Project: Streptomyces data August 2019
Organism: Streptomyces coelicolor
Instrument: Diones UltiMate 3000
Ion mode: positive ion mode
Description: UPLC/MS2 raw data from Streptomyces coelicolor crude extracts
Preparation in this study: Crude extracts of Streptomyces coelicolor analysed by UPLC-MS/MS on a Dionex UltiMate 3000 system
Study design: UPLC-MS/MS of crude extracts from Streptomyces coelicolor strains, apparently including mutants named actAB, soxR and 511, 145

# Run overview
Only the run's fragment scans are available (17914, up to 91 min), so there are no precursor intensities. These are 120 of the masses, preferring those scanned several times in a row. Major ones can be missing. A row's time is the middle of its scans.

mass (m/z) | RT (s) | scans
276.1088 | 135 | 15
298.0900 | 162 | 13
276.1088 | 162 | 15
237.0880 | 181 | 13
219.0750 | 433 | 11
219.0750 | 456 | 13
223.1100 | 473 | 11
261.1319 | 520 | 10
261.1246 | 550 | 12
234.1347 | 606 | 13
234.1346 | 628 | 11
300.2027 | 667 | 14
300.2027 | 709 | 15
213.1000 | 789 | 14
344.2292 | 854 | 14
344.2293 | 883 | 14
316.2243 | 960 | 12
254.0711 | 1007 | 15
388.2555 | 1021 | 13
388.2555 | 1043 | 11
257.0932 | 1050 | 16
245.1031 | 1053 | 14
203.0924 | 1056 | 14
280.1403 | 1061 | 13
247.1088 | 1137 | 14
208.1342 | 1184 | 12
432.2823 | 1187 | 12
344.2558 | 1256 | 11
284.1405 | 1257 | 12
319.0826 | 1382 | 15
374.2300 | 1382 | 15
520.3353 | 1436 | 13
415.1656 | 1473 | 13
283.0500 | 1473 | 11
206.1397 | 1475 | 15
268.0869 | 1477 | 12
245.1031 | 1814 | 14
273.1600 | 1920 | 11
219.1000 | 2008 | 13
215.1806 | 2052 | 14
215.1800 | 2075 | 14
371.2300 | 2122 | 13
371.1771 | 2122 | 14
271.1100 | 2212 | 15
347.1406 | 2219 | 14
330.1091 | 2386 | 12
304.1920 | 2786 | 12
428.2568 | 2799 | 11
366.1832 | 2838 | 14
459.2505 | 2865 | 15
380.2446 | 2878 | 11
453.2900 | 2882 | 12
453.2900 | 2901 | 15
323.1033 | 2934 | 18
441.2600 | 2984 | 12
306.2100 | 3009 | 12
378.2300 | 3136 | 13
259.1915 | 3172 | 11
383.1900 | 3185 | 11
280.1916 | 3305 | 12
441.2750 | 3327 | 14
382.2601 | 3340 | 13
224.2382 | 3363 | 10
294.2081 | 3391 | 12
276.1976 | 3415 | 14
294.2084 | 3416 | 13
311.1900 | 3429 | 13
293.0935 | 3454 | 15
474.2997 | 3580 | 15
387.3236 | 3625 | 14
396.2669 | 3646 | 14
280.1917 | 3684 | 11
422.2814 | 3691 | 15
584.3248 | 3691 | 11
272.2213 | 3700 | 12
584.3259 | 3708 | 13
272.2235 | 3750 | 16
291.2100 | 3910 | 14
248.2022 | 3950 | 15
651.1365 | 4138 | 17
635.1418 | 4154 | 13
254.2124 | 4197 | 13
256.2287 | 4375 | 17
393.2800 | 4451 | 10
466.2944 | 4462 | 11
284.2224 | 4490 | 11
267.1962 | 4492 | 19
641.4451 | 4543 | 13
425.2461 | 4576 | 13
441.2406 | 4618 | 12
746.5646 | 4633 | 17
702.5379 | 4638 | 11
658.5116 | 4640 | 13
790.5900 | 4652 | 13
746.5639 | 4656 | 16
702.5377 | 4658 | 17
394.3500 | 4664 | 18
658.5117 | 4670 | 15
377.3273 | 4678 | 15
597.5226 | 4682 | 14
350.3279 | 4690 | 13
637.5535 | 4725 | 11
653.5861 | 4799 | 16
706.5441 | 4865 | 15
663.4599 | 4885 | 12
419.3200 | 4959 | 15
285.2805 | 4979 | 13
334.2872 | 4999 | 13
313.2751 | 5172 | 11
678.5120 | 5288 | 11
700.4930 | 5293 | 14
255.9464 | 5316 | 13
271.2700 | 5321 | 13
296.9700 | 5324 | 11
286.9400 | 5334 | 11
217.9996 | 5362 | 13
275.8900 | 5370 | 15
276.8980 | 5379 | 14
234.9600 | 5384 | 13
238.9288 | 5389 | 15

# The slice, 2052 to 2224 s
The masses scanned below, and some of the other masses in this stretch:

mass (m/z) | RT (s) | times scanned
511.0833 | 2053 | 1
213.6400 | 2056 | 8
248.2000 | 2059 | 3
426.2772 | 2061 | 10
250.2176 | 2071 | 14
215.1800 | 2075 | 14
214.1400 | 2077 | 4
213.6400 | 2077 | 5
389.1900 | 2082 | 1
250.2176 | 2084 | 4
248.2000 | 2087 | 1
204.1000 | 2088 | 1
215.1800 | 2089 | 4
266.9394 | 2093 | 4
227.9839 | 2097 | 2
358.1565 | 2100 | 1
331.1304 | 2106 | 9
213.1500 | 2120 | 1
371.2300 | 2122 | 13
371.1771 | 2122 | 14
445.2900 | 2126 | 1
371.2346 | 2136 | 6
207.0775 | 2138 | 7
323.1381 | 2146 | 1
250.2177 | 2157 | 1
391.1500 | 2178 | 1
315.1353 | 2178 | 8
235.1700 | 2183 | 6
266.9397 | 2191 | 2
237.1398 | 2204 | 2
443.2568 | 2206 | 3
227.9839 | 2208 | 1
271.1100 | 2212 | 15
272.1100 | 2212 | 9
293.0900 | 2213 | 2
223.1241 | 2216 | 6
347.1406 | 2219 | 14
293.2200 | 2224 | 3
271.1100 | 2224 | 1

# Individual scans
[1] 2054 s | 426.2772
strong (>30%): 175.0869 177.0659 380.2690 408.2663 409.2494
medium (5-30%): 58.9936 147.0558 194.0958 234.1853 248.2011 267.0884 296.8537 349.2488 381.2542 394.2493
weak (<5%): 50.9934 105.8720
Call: Precursor loses H2O to 408.2663. Low-mass fragments fit 147.0558 C8H7N2O+.

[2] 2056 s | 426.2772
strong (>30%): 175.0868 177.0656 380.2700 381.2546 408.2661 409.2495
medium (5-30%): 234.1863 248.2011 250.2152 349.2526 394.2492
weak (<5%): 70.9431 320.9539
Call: Ion formula C25H36N3O3+; adduct and structure open.

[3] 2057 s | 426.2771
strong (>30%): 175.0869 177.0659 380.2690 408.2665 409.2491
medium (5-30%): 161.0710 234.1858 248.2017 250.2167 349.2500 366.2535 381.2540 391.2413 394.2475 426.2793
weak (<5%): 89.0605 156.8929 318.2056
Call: Ion formula C25H36N3O3+; adduct and structure open.

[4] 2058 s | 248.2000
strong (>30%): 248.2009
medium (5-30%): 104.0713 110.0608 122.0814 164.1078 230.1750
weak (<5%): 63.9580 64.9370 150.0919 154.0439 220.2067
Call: Low-mass fragments fit 164.1078 C10H14NO+, 150.0919 C9H12NO+, 110.0608 C6H8NO+.

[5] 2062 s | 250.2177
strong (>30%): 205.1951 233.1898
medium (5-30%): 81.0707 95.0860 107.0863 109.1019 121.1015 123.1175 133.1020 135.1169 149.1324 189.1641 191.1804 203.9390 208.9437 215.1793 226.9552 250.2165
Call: Ion formula C16H28NO+; adduct and structure open.

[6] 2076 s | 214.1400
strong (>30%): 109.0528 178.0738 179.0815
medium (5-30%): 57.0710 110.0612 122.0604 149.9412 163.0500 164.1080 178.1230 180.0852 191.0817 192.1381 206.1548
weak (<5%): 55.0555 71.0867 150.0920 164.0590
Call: No annotation.

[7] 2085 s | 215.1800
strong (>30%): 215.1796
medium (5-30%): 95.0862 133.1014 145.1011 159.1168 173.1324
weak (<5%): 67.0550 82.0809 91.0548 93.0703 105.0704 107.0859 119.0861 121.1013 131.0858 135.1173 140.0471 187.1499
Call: Ion formula C16H23+; adduct and structure open.
Peak formulas, by exact mass: 67.0550 = C5H7+ | 91.0548 = C7H7+ | 93.0703 = C7H9+ | 95.0862 = C7H11+ | 105.0704 = C8H9+ | 107.0859 = C8H11+ | 119.0861 = C9H11+ loss of C7H12 | 121.1013 = C9H13+ loss of C7H10 | 131.0858 = C10H11+ loss of C6H12 | 133.1014 = C10H13+ loss of C6H10 | 135.1173 = C10H15+ loss of C6H8 | 145.1011 = C11H13+ loss of C5H10 | 159.1168 = C12H15+ loss of C4H8 | 187.1499 = C14H19+ loss of C2H4 | 215.1796 = C16H23+ (precursor)

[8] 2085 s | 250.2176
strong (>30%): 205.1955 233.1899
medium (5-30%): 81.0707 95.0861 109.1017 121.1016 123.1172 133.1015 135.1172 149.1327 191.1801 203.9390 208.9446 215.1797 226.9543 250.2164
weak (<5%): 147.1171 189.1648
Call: Ion formula C16H28NO+; adduct and structure open.
Peak formulas, by exact mass: 81.0707 = C6H9+ | 95.0861 = C7H11+ | 109.1017 = C8H13+ | 121.1016 = C9H13+ | 123.1172 = C9H15+ | 133.1015 = C10H13+ | 135.1172 = C10H15+ | 147.1171 = C11H15+ | 149.1327 = C11H17+ | 189.1648 = C14H21+ loss of C2H7NO | 191.1801 = C14H23+ loss of C2H5NO | 205.1955 = C15H25+ loss of CH3NO | 215.1797 = C16H23+ loss of H2O + NH3 | 250.2164 = C16H28NO+ (precursor)

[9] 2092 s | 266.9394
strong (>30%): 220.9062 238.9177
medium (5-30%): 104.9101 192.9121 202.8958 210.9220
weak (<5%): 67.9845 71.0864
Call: Likely inorganic or metal-containing ion.

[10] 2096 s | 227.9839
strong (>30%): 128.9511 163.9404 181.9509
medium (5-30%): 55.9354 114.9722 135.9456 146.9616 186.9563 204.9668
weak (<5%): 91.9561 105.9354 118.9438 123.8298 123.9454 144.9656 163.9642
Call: Likely inorganic or metal-containing ion.

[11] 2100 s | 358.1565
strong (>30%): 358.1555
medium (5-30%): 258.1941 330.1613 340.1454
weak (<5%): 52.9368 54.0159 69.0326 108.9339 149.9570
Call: Tentative composition C22H20N3O2+.
Peak formulas, by exact mass: 330.1613 = C21H20N3O+ loss of CO | 340.1454 = C22H18N3O+ loss of H2O | 358.1555 = C22H20N3O2+ (precursor)

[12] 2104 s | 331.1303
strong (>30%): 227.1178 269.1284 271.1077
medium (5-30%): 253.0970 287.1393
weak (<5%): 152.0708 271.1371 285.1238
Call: Likely formula C17H18N2O5 ([M+H]+, ion C17H19N2O5+).

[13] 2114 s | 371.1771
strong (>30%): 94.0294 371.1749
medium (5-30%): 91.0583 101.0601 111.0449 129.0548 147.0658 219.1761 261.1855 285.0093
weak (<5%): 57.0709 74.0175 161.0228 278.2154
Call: Low-mass fragments fit 111.0449 C6H7O2+, 101.0601 C5H9O2+, 94.0294 C5H4NO+.

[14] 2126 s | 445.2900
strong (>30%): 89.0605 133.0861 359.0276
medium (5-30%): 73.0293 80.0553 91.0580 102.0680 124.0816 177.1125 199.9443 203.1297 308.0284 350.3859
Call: Low-mass fragments fit 89.0605 C4H9O2+, 73.0293 C3H5O2+. Possible markers: 89.0605 (polyethylene glycol unit).

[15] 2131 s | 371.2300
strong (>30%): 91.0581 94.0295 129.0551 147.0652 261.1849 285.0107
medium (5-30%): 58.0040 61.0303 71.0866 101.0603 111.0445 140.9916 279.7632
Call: Tentative composition C16H35O9+. This spectrum alone may not be enough to confirm it.

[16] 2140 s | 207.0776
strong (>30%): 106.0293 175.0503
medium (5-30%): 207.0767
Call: Ion formula C10H11N2O3+; adduct and structure open. This scan alone may not settle the call.
Peak formulas, by exact mass: 106.0293 = C6H4NO+ | 175.0503 = C9H7N2O2+ loss of CH4O | 207.0767 = C10H11N2O3+ (precursor)

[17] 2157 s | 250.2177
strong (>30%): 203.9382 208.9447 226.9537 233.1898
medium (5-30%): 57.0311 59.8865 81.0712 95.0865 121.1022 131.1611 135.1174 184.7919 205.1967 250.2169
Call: Tentative composition C16H28NO+.

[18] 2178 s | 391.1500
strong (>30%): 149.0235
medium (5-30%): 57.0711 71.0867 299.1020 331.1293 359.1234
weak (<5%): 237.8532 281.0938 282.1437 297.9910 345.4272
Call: Precursor loses CH4O to 359.1234, C2H4O2 to 331.1293.

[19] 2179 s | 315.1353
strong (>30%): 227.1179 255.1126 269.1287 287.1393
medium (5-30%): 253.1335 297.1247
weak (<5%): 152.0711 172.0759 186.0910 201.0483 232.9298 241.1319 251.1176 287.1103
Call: Likely formula C17H18N2O4 ([M+H]+, ion C17H19N2O4+).

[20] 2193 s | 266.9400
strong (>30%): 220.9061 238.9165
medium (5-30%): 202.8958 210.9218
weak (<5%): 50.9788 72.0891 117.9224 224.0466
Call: Likely inorganic or metal-containing ion.

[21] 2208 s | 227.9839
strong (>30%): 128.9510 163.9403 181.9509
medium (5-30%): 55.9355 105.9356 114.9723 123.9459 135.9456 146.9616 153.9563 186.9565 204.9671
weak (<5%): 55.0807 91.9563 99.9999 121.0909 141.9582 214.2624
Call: Likely inorganic or metal-containing ion.

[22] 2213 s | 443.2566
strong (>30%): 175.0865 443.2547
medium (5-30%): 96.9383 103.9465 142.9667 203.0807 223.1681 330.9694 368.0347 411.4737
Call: Tentative composition C25H35N2O5+. This spectrum alone may not be enough to confirm it.

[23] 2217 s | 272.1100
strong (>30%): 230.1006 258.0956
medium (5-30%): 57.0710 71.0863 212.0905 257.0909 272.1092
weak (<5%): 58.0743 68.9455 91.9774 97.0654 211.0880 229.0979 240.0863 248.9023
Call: Precursor loses C2H2O to 230.1006. Low-mass fragments fit 71.0863 C5H11+.

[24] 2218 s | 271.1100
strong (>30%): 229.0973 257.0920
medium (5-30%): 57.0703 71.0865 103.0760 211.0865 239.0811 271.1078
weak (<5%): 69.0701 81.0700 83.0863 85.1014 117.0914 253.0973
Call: Low-mass fragments fit 103.0760 C5H11O2+, 71.0865 C5H11+, 57.0703 C4H9+.

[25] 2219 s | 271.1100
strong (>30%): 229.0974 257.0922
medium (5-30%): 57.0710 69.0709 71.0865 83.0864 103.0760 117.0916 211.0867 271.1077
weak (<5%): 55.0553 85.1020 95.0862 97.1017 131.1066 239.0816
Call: Likely formula C15H14N2O3 ([M+H]+, ion C15H15N2O3+).

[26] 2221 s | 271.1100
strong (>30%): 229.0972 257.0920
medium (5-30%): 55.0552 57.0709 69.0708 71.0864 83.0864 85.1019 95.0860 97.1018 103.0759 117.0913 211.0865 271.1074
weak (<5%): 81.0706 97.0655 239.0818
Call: Likely formula C15H14N2O3 ([M+H]+, ion C15H15N2O3+).

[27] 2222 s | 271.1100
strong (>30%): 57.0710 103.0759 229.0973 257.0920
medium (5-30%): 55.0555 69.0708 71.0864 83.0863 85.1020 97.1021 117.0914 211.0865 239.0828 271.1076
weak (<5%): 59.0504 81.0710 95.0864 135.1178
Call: Low-mass fragments fit 117.0914 C6H13O2+, 103.0759 C5H11O2+, 97.1021 C7H13+, 85.1020 C6H13+, 83.0863 C6H11+, 71.0864 C5H11+, 69.0708 C5H9+.

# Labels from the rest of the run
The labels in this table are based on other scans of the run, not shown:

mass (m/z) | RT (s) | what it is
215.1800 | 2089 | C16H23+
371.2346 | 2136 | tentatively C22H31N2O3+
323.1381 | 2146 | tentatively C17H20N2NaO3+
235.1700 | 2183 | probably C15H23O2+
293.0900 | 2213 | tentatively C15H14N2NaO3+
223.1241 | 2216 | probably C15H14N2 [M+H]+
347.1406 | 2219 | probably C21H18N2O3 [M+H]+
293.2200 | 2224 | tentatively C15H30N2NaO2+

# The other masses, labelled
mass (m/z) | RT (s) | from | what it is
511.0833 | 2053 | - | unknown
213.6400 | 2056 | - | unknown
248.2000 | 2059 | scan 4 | unknown
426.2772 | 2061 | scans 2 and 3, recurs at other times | probably C25H36N3O3+ (perhaps background, or a peak's tail)
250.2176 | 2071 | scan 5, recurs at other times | probably C16H28NO+ (perhaps background, or a peak's tail)
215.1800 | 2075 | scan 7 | C16H23+
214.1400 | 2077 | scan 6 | unknown
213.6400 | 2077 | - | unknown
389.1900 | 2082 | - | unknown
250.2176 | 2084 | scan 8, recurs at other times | C16H28NO+ (perhaps background, or a peak's tail)
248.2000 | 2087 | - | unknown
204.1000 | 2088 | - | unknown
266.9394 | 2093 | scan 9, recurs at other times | probably an inorganic or metal-containing ion (perhaps background, or a peak's tail)
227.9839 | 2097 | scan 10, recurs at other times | probably an inorganic or metal-containing ion (perhaps background, or a peak's tail)
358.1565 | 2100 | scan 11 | tentatively C22H20N3O2+
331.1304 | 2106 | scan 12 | probably C17H18N2O5 [M+H]+
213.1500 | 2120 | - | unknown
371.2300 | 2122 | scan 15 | tentatively C16H35O9+
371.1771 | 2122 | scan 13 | unknown
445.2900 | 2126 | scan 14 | unknown
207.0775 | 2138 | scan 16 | probably C10H11N2O3+
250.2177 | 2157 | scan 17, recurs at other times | tentatively C16H28NO+ (perhaps background, or a peak's tail)
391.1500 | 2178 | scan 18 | unknown
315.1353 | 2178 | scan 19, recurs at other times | probably C17H18N2O4 [M+H]+ (perhaps background, or a peak's tail)
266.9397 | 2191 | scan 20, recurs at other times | probably an inorganic or metal-containing ion (perhaps background, or a peak's tail)
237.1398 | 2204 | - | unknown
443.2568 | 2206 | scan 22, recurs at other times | tentatively C25H35N2O5+ (perhaps background, or a peak's tail)
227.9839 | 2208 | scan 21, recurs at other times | probably an inorganic or metal-containing ion (perhaps background, or a peak's tail)
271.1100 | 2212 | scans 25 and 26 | probably C15H14N2O3 [M+H]+
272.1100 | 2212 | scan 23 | unknown
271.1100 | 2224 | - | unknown